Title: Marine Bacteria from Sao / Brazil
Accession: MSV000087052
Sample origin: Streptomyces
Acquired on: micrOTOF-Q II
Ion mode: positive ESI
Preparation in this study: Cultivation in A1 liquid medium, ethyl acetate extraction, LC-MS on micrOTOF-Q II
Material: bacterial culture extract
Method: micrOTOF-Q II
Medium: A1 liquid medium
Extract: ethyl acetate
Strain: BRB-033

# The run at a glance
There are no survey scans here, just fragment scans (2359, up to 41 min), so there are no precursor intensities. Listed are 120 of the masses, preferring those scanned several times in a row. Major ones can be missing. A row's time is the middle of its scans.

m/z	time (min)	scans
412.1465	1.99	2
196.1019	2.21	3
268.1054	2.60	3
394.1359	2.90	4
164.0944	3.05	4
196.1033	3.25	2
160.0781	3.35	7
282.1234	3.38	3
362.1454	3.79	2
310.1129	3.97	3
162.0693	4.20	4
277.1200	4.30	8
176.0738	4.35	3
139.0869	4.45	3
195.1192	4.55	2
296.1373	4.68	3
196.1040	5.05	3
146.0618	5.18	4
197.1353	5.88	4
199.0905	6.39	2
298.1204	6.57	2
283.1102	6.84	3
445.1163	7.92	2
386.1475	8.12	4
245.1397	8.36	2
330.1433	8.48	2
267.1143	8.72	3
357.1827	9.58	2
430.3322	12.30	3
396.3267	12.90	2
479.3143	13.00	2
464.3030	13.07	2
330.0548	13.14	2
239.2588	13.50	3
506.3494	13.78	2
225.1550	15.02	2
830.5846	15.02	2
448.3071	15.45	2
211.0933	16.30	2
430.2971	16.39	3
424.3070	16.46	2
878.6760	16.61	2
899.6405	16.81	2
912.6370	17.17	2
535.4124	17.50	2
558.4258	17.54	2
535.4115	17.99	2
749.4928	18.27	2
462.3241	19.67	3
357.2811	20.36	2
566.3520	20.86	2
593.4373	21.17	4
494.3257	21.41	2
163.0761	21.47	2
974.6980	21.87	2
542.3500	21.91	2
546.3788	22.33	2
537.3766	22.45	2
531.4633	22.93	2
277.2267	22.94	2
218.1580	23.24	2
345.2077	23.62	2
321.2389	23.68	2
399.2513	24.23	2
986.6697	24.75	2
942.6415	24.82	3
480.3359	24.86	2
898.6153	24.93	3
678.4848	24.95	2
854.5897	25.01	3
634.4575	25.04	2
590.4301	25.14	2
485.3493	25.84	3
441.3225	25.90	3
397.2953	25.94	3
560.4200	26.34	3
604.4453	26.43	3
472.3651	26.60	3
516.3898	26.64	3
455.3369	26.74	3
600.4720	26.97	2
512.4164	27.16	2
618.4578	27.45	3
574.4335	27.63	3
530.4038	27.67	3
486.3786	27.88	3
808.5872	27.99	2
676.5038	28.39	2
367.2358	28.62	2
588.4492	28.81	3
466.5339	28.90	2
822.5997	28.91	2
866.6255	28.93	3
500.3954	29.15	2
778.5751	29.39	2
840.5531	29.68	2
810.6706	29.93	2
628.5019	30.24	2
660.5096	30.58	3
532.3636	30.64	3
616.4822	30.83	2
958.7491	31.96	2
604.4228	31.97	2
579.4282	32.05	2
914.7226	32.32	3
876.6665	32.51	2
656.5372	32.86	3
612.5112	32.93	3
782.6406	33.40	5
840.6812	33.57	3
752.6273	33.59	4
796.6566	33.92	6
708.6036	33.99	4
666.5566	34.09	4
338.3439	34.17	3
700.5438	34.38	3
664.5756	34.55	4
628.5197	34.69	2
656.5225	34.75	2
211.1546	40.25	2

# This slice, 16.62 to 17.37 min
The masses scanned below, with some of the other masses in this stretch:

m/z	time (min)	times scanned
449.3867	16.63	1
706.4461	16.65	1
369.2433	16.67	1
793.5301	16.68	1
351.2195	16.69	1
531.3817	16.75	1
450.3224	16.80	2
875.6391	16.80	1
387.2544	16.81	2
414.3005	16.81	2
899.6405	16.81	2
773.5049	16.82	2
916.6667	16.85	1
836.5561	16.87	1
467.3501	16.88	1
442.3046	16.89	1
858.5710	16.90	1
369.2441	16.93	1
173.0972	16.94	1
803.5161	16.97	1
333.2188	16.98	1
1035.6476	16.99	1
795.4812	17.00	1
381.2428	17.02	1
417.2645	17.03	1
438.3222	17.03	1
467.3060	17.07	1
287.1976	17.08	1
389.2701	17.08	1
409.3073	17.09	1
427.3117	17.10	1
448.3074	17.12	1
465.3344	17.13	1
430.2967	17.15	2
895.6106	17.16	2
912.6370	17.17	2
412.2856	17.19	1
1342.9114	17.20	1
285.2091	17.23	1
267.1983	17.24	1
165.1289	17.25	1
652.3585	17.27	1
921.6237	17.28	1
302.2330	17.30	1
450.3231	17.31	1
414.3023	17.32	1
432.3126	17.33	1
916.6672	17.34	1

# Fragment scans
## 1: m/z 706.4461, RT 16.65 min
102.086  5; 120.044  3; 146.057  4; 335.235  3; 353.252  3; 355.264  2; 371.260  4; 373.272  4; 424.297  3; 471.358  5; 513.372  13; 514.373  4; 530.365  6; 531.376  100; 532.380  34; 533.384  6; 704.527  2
Formula candidates: C39H65NO8P+ 0.25.

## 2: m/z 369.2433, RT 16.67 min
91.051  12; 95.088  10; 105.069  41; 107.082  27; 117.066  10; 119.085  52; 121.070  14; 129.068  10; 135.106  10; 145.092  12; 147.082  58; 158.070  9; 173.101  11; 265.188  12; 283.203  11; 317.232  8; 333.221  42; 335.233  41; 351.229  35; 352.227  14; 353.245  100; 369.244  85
Best ion formula, uncertain: C24H33O3+. Another ion of the same compound would help confirm this.

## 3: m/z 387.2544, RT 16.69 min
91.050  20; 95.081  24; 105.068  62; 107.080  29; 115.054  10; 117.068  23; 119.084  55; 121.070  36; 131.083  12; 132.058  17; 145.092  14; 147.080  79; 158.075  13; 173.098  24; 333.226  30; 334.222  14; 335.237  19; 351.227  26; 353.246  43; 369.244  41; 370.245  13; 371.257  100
Best ion formula, uncertain: C24H35O4+.

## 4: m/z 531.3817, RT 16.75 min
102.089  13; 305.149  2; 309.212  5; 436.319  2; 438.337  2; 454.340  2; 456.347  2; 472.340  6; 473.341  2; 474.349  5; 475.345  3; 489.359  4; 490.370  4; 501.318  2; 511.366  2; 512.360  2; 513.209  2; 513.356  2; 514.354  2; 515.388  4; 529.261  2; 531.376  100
Mass differences fit NH3 to 514.354, C2H5NO2 to 456.347.

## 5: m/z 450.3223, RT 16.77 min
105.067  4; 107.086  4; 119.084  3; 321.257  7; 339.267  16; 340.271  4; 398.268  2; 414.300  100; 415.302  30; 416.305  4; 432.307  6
Ion formula C26H44NO5+; adduct and structure open. Estimated probability 1.00. Class: Steroids and steroid derivatives.
Fragment ions:
107.086 C8H11+
321.257 C24H33+
339.267 C24H35O+
414.300 C26H40NO3+
432.307 C26H42NO4+

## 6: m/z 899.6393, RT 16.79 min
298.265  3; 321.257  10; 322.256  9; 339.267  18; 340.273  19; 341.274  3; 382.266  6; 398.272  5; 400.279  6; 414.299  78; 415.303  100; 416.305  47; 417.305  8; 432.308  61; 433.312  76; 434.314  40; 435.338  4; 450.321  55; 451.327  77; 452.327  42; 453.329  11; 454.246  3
Ion formula C52H87N2O10+; adduct and structure open. Estimated probability 1.00. Class: Steroids and steroid derivatives.
Fragment ions:
321.257 C24H33+
322.256 C16H36NO5+
339.267 C24H35O+
398.272 C18H40NO8+
414.299 C26H40NO3+
415.303 C23H43O6+
432.308 C26H42NO4+
450.321 C26H44NO5+
452.327 C33H42N+

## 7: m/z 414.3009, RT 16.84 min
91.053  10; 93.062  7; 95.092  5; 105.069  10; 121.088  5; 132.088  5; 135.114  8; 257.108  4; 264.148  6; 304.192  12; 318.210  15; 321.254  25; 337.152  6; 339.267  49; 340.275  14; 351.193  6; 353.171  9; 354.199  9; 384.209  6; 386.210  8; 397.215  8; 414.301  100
Best ion formula, uncertain: C26H40NO3+. Possibly formed in the source. Estimated probability 0.60.
Fragment ions:
91.053 C7H7+
105.069 C8H9+
304.192 C18H26NO3+
321.254 C24H33+
339.267 C24H35O+
414.301 C26H40NO3+ (precursor)

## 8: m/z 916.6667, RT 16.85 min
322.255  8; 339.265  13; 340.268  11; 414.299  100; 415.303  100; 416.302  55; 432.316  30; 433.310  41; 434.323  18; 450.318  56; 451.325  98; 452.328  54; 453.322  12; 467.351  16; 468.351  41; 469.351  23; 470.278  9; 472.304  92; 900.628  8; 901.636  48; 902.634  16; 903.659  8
Ion formula C52H90N3O10+; adduct and structure open. Another ion of the same compound would help confirm this. Estimated probability 0.94.
Fragment ions:
414.299 C26H40NO3+
415.303 C23H43O6+
900.628 C51H86N3O10+
902.634 C51H88N3O10+

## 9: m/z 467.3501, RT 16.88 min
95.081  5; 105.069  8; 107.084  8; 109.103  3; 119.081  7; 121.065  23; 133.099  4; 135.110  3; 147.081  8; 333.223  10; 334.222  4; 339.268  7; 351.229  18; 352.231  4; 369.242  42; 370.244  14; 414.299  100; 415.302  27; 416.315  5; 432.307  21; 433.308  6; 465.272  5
Likely formula C26H43NO5 ([M+NH4]+, ion C26H47N2O5+). Estimated probability 0.96. Class: Steroids and steroid derivatives.
Chance of each structure for C26H43NO5 [M+NH4]+:
Glycohyodeoxycholic acid, CC(CCC(=O)NCC(=O)O)C1CCC2C3CC(O)C4CC(O)CCC4(C)C3CCC12C: 7%
glycodeoxycholic acid, CC(CCC(=O)NCC(=O)O)C1CCC2C3CCC4CC(O)CCC4(C)C3CC(O)C12C: 7%
other: 86%
Fragment ions:
105.069 C8H9+
107.084 C8H11+
119.081 C4H11N2O2+
121.065 C8H9O+
147.081 C10H11O+
339.268 C24H35O+
351.229 C19H31N2O4+
414.299 C26H40NO3+
432.307 C26H42NO4+

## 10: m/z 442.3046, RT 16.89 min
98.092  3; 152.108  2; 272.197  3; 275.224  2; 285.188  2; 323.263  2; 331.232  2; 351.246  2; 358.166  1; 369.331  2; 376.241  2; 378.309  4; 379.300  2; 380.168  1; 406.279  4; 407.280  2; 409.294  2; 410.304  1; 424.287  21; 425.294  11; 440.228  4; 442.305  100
Mass differences fit H2O to 424.287, 2 H2O to 406.279. Low-mass fragments fit 152.108 C9H14NO+.

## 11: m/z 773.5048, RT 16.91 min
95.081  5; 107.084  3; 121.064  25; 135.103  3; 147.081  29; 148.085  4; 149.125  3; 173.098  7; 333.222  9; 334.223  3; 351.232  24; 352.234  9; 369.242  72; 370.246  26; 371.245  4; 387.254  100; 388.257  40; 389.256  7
Ion formula C48H69O8+; adduct and structure open. Estimated probability 0.93. Class: Steroids and steroid derivatives.
Fragment ions:
121.064 C8H9O+
147.081 C10H11O+
351.232 C24H31O2+
387.254 C24H35O4+

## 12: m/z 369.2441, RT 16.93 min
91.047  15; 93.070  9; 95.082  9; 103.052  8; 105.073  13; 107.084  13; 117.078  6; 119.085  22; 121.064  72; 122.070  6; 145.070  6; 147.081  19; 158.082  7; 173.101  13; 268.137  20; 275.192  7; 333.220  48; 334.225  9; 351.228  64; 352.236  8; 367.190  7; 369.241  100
Best ion formula, uncertain: C24H33O3+. Estimated probability 0.84.
Fragment ions:
93.070 C7H9+
103.052 C8H7+
107.084 C8H11+
119.085 C9H11+
121.064 C8H9O+
147.081 C10H11O+
333.220 C24H29O+
351.228 C24H31O2+
369.241 C24H33O3+ (precursor)

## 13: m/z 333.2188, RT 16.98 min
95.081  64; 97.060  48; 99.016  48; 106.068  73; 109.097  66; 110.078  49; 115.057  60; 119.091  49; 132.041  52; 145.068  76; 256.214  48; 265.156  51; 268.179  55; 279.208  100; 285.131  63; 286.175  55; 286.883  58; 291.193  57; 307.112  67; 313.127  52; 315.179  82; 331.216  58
Mass differences fit C5H8 to 265.156.

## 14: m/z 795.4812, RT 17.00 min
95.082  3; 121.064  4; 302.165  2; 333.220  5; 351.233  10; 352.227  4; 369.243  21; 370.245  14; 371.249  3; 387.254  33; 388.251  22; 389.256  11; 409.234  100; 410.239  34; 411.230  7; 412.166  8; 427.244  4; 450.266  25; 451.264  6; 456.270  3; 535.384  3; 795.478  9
Best ion formula, uncertain: C48H68NaO8+. Estimated probability 0.77.
Fragment ions:
387.254 C24H35O4+
795.478 C48H68NaO8+ (precursor)

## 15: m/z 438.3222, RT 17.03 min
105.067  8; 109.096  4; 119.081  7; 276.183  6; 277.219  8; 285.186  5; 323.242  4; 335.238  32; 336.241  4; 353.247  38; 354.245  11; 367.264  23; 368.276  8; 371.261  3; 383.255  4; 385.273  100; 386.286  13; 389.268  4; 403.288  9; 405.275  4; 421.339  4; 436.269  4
Likely formula C25H40O5 ([M+NH4]+, ion C25H44NO5+). Estimated probability 0.85.
Chance of each structure for C25H40O5 [M+NH4]+:
COC(=O)CCC(C)C1CCC2C3C(O)CC4CC(=O)CCC4(C)C3CC(O)C12C: 29%
COC(=O)CCC(C)C1CCC2C3C(=O)CC4CC(O)CCC4(C)C3CC(O)C12C: 7%
COC(=O)CCC(C)C1CCC2C3CCC4CC(O)CCC4(C)C3C(O)C(=O)C12C: 4%
other: 60%
Fragment ions:
335.238 C24H31O+
353.247 C24H33O2+
367.264 C25H35O2+
368.276 C21H38NO4+
385.273 C25H37O3+
386.286 C21H40NO5+
389.268 C24H37O4+

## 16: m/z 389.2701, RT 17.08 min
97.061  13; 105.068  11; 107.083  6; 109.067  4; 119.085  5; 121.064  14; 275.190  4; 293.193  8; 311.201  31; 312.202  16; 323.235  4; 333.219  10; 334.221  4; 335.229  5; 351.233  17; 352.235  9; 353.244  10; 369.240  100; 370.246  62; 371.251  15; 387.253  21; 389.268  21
Likely formula C24H36O4 ([M+H]+, ion C24H37O4+).

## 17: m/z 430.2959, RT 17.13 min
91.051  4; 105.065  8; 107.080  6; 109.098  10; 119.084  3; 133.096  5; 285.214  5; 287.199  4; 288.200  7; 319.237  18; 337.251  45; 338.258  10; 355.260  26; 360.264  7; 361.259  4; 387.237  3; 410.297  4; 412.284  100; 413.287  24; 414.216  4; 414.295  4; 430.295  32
Tentatively glycocholic acid, CC(CCC(=O)NCC(=O)O)C1CCC2C3C(O)CC4CC(O)CCC4(C)C3CC(O)C12C or a related isomer (C26H43NO6, [M+H-2H2O]+). Estimated probability 0.65. Class: Steroids and steroid derivatives.
Chance of each structure:
glycocholic acid, CC(CCC(=O)NCC(=O)O)C1CCC2C3C(O)CC4CC(O)CCC4(C)C3CC(O)C12C as [M+H-2H2O]+: 17%
CC(CCC(=O)NCC(=O)O)C1CCC2C3C(O)C=C4CC(O)CCC4(C)C3CCC12C as [M+H-H2O]+: 7%
glycohyocholic acid, CC(CCC(=O)NCC(=O)O)C1CCC2C3C(O)C(O)C4CC(O)CCC4(C)C3CCC12C as [M+H-2H2O]+: 6%
CC(CCC(=O)NCC(=O)O)C1CCC2C3CCC4CC(=O)CCC4(C)C3CC(O)C12C as [M+H-H2O]+ (in silico): 3%
other: 67%
Fragment ions:
287.199 C19H27O2+
319.237 C24H31+
337.251 C24H33O+
355.260 C24H35O2+
412.284 C26H38NO3+
430.295 C26H40NO4+ (precursor)

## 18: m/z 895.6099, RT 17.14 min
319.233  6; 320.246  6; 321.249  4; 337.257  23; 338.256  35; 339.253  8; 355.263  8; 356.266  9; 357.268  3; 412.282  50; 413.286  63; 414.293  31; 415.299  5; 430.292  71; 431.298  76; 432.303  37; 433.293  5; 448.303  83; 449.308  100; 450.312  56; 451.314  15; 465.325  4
Best ion formula, uncertain: C52H83N2O10+. Estimated probability 0.51.
Fragment ions:
337.257 C17H37O6+
339.253 C20H35O4+
355.263 C24H35O2+
412.282 C26H38NO3+
430.292 C26H40NO4+
431.298 C23H43O7+
449.308 C23H45O8+
450.312 C33H40N+

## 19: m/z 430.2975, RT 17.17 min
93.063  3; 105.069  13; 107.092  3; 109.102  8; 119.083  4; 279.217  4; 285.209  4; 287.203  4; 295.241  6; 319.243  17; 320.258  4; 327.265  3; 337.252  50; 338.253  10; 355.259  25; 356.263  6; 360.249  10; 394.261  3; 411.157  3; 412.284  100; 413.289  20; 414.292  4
Tentatively glycocholic acid, CC(CCC(=O)NCC(=O)O)C1CCC2C3C(O)CC4CC(O)CCC4(C)C3CC(O)C12C or a related isomer (C26H43NO6, [M+H-2H2O]+). Estimated probability 0.65. Class: Steroids and steroid derivatives.
Chance of each structure:
glycocholic acid, CC(CCC(=O)NCC(=O)O)C1CCC2C3C(O)CC4CC(O)CCC4(C)C3CC(O)C12C as [M+H-2H2O]+: 17%
CC(CCC(=O)NCC(=O)O)C1CCC2C3C(O)C=C4CC(O)CCC4(C)C3CCC12C as [M+H-H2O]+: 7%
glycohyocholic acid, CC(CCC(=O)NCC(=O)O)C1CCC2C3C(O)C(O)C4CC(O)CCC4(C)C3CCC12C as [M+H-2H2O]+: 6%
CC(CCC(=O)NCC(=O)O)C1CCC2C3CCC4CC(=O)CCC4(C)C3CC(O)C12C as [M+H-H2O]+ (in silico): 3%
other: 67%
Fragment ions:
105.069 C8H9+
109.102 C8H13+
119.083 C9H11+
295.241 C22H31+
319.243 C24H31+
337.252 C24H33O+
355.259 C24H35O2+
360.249 C22H34NO3+
412.284 C26H38NO3+

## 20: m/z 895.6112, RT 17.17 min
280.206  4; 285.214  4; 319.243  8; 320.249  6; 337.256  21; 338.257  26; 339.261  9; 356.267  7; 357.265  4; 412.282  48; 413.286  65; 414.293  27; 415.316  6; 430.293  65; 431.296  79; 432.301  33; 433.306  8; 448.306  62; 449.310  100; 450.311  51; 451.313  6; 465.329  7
Best ion formula, uncertain: C52H83N2O10+. Estimated probability 0.51.
Fragment ions:
280.206 C20H26N+
285.214 C15H29N2O3+
319.243 C24H31+
337.256 C17H37O6+
412.282 C26H38NO3+
430.293 C26H40NO4+
450.311 C33H40N+

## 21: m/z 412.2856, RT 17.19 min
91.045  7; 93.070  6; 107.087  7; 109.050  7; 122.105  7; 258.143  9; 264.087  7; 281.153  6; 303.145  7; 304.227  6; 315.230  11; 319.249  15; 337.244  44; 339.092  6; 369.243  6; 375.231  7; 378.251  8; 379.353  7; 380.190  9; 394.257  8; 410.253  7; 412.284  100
Ion formula C26H38NO3+; adduct and structure open. Another ion of the same compound would help confirm this.

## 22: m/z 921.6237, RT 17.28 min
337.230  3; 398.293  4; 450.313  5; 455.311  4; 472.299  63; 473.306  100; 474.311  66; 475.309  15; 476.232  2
Best ion formula, uncertain: C52H86N2NaO10+. Estimated probability 0.89.
Chance of each structure for C26H43NO5 [2M+Na]+:
Glycoursodeoxycholic acid, CC(CCC(=O)NCC(=O)O)C1CCC2C3C(O)CC4CC(O)CCC4(C)C3CCC12C: 25%
glycodeoxycholic acid, CC(CCC(=O)NCC(=O)O)C1CCC2C3CCC4CC(O)CCC4(C)C3CC(O)C12C: 6%
other: 69%

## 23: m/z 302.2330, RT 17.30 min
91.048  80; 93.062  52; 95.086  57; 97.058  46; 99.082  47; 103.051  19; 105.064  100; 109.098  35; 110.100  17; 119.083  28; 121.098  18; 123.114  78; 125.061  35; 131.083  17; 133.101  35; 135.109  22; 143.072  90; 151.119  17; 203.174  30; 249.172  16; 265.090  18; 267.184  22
Best ion formula, uncertain: C16H32NO4+. Some main peaks are unassigned, so the spectrum may be mixed.

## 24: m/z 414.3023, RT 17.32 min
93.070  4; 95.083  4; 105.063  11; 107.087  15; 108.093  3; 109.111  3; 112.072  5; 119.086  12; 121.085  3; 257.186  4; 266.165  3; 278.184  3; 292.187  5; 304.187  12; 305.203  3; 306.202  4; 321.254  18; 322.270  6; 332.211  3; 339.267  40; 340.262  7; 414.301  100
Best ion formula, uncertain: C26H40NO3+. Estimated probability 0.60.
Fragment ions:
93.070 C7H9+
119.086 C9H11+
121.085 C5H13O3+
257.186 C18H25O+
292.187 C17H26NO3+
304.187 C18H26NO3+
306.202 C18H28NO3+
321.254 C24H33+
322.270 C20H36NO2+
339.267 C24H35O+
340.262 C23H34NO+
414.301 C26H40NO3+ (precursor)

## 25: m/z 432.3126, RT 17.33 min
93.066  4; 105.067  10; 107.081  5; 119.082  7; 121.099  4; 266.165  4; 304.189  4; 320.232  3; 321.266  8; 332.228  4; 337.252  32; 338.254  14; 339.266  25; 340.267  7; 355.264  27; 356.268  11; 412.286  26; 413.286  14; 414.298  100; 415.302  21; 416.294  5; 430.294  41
[M+H-H2O]+ of C26H43NO5; probably glycodeoxycholic acid, CC(CCC(=O)NCC(=O)O)C1CCC2C3CCC4CC(O)CCC4(C)C3CC(O)C12C or a near isomer. Estimated probability 0.86. Class: Steroids and steroid derivatives.
Chance of each structure:
glycodeoxycholic acid, CC(CCC(=O)NCC(=O)O)C1CCC2C3CCC4CC(O)CCC4(C)C3CC(O)C12C as [M+H-H2O]+: 44%
CC(CCC(=O)NCC(=O)O)C1CCC2C3CC=C4CC(O)CCC4(C)C3CCC12C as [M+H]+: 15%
Glycoursodeoxycholic acid, CC(CCC(=O)NCC(=O)O)C1CCC2C3C(O)CC4CC(O)CCC4(C)C3CCC12C as [M+H-H2O]+: 4%
other: 37%
Fragment ions:
337.252 C24H33O+
339.266 C24H35O+
355.264 C24H35O2+
414.298 C26H40NO3+

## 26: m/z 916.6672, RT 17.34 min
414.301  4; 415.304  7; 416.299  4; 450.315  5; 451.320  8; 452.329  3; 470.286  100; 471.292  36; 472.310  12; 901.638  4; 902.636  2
Tentatively Glycoursodeoxycholic acid, CC(CCC(=O)NCC(=O)O)C1CCC2C3C(O)CC4CC(O)CCC4(C)C3CCC12C or a related isomer (C26H43NO5, [2M+NH4]+). Another ion of the same compound would help confirm this. Estimated probability 0.60.
Fragment ions:
415.304 C23H43O6+
416.299 C22H42NO6+

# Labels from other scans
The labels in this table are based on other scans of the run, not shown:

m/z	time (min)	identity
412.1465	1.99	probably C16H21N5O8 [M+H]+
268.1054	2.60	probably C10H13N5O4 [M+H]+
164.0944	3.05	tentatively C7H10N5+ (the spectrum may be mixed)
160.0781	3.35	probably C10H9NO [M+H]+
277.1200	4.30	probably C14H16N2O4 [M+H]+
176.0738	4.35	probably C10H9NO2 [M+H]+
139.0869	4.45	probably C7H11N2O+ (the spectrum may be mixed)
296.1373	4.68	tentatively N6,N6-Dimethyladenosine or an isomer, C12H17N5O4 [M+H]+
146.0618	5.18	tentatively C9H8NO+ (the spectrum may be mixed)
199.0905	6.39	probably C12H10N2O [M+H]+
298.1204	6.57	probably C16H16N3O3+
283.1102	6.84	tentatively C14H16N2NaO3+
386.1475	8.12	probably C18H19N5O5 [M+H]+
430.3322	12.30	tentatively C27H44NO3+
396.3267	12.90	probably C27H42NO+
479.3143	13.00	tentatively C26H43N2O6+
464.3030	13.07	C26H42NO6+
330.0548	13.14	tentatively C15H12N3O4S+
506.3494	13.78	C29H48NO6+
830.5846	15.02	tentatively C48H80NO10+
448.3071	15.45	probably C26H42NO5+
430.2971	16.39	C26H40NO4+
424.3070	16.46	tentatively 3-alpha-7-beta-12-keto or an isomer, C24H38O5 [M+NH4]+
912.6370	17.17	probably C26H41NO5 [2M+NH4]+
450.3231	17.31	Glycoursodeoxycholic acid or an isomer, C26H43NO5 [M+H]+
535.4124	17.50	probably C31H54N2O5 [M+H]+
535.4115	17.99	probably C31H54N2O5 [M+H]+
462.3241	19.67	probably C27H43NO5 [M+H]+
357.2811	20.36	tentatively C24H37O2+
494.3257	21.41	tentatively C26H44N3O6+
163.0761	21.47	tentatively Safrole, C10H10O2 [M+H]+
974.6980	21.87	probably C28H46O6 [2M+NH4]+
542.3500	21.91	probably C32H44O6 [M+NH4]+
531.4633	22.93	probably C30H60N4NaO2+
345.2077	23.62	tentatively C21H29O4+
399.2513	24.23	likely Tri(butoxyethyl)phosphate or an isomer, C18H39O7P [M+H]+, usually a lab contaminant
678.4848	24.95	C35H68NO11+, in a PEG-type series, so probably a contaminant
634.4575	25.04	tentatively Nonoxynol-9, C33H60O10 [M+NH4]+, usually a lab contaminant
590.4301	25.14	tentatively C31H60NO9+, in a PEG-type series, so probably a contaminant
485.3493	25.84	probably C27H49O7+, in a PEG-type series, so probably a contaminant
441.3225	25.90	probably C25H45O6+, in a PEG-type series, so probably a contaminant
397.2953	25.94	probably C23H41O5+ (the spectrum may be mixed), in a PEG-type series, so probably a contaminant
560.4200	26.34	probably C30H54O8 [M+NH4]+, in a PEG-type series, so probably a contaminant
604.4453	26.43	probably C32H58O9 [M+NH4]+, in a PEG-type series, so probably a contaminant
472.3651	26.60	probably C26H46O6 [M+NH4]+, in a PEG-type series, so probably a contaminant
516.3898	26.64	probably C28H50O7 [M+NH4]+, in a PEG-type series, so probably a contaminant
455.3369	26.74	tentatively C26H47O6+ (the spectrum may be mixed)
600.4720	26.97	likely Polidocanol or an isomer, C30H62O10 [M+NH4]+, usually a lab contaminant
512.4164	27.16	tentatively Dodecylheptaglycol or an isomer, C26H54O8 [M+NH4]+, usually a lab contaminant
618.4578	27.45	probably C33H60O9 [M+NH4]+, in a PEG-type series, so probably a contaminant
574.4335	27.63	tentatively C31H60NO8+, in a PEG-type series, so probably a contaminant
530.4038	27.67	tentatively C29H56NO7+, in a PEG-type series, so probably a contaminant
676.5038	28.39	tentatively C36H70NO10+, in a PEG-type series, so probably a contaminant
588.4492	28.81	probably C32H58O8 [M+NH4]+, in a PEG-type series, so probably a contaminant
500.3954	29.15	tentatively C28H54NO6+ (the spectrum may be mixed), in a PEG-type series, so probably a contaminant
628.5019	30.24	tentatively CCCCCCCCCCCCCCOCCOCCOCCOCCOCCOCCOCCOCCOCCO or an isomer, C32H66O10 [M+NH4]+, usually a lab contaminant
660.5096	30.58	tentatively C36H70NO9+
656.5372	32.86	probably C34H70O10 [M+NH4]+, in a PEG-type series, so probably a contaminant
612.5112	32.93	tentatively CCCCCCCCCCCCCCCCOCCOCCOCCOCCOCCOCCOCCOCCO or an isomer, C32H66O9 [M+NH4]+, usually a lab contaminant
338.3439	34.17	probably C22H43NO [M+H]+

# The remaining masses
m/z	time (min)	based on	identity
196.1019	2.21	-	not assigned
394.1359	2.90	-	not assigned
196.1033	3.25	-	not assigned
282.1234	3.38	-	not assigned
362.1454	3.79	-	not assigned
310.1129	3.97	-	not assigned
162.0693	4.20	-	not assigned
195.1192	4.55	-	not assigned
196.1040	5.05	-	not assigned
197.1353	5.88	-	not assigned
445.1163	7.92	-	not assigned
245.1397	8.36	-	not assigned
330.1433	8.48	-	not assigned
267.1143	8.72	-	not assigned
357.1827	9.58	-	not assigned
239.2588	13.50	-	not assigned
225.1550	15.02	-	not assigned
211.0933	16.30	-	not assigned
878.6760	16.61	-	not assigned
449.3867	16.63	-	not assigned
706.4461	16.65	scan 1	not assigned
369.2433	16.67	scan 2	tentatively C24H33O3+
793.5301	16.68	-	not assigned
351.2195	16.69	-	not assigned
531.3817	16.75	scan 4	not assigned
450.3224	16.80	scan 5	C26H44NO5+
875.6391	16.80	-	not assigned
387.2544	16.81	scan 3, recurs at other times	tentatively C24H35O4+ (perhaps background, or a peak's tail)
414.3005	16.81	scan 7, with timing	probably [M+H-2H2O]+ of the molecule that gives 467.3501 (C26H43NO5)
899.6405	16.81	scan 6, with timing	probably [2M+H]+ of the molecule that gives 467.3501 (C26H43NO5)
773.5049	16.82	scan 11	C48H69O8+
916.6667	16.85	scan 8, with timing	probably [2M+NH4]+ of the molecule that gives 467.3501 (C26H43NO5)
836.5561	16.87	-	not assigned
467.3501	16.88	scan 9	probably C26H43NO5 [M+NH4]+
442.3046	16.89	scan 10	not assigned
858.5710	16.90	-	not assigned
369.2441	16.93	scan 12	tentatively C24H33O3+
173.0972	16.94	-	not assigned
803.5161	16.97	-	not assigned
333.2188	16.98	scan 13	not assigned
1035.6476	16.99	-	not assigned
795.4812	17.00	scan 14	tentatively C48H68NaO8+
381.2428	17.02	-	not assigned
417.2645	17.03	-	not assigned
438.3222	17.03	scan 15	probably C25H40O5 [M+NH4]+
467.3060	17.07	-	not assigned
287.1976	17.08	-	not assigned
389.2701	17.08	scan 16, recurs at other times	probably C24H36O4 [M+H]+ (perhaps background, or a peak's tail)
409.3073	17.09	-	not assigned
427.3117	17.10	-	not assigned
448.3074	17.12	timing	probably [M+H-H2O]+ of the molecule that gives 430.2967 (tentatively glycocholic acid or an isomer)
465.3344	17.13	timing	probably [M+NH4]+ of the molecule that gives 912.6370 (C26H41NO5)
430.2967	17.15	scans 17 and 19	tentatively glycocholic acid or an isomer, C26H43NO6 [M+H-2H2O]+
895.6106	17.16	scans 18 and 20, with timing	probably [2M+H]+ of the molecule that gives 912.6370 (C26H41NO5)
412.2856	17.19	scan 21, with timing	probably [M+H-2H2O]+ of the molecule that gives 912.6370 (C26H41NO5)
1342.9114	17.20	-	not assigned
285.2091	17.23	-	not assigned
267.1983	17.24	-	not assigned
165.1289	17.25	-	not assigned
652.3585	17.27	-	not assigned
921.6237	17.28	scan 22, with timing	probably [2M+Na]+ of the molecule that gives 450.3231 (Glycoursodeoxycholic acid or an isomer)
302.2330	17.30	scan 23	tentatively C16H32NO4+ (the spectrum may be mixed)
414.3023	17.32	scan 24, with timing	probably [M+H-2H2O]+ of the molecule that gives 450.3231 (Glycoursodeoxycholic acid or an isomer)
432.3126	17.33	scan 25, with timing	likely glycodeoxycholic acid or an isomer, C26H43NO5 [M+H-H2O]+, though it may just be [M+H-H2O]+ of the molecule that gives 450.3231 (Glycoursodeoxycholic acid or an isomer)
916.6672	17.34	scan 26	tentatively Glycoursodeoxycholic acid or an isomer, C26H43NO5 [2M+NH4]+
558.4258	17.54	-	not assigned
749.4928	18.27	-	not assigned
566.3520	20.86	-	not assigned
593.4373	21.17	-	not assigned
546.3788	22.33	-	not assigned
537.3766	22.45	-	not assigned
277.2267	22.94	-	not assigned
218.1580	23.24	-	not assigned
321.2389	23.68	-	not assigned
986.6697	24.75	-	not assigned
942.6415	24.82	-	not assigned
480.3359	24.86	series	probably an ethoxylated polymer, in a series 44.026 Da apart in neutral mass
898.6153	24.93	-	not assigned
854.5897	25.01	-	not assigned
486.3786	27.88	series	probably an ethoxylated polymer, in a series 44.026 Da apart in neutral mass
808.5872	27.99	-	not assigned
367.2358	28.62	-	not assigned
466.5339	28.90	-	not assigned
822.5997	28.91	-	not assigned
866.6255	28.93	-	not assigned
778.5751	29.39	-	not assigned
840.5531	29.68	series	probably an ethoxylated polymer, in a series 44.026 Da apart in neutral mass
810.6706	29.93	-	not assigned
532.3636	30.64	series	probably an ethoxylated polymer, in a series 44.026 Da apart in neutral mass
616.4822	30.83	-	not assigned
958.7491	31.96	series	probably an ethoxylated polymer, in a series 44.026 Da apart in neutral mass
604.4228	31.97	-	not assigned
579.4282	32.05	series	probably an ethoxylated polymer, in a series 44.026 Da apart in neutral mass
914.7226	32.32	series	probably an ethoxylated polymer, in a series 44.026 Da apart in neutral mass
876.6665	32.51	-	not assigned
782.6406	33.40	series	probably an ethoxylated polymer, in a series 44.026 Da apart in neutral mass
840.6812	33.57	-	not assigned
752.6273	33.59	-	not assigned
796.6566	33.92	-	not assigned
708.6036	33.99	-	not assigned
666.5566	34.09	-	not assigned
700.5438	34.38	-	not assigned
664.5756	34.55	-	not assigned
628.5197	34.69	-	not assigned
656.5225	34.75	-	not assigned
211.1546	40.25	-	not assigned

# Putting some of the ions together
- At 16.88 min, 4 masses probably come from one molecule, C26H43NO5: 467.3501 [M+NH4]+, 414.3005 [M+H-2H2O]+, 899.6405 [2M+H]+ and 916.6667 [2M+NH4]+.
- At 17.15 min, 2 masses probably come from one molecule, tentatively glycocholic acid or an isomer (C26H43NO6): 430.2967 [M+H-2H2O]+ and 448.3074 [M+H-H2O]+.
- At 17.17 min, 4 masses probably come from one molecule, C26H41NO5: 912.6370 [2M+NH4]+, 465.3344 [M+NH4]+, 412.2856 [M+H-2H2O]+ and 895.6106 [2M+H]+.
- At 17.31 min, 3 masses probably come from one molecule, Glycoursodeoxycholic acid or an isomer (C26H43NO5): 450.3231 [M+H]+, 414.3023 [M+H-2H2O]+ and 921.6237 [2M+Na]+.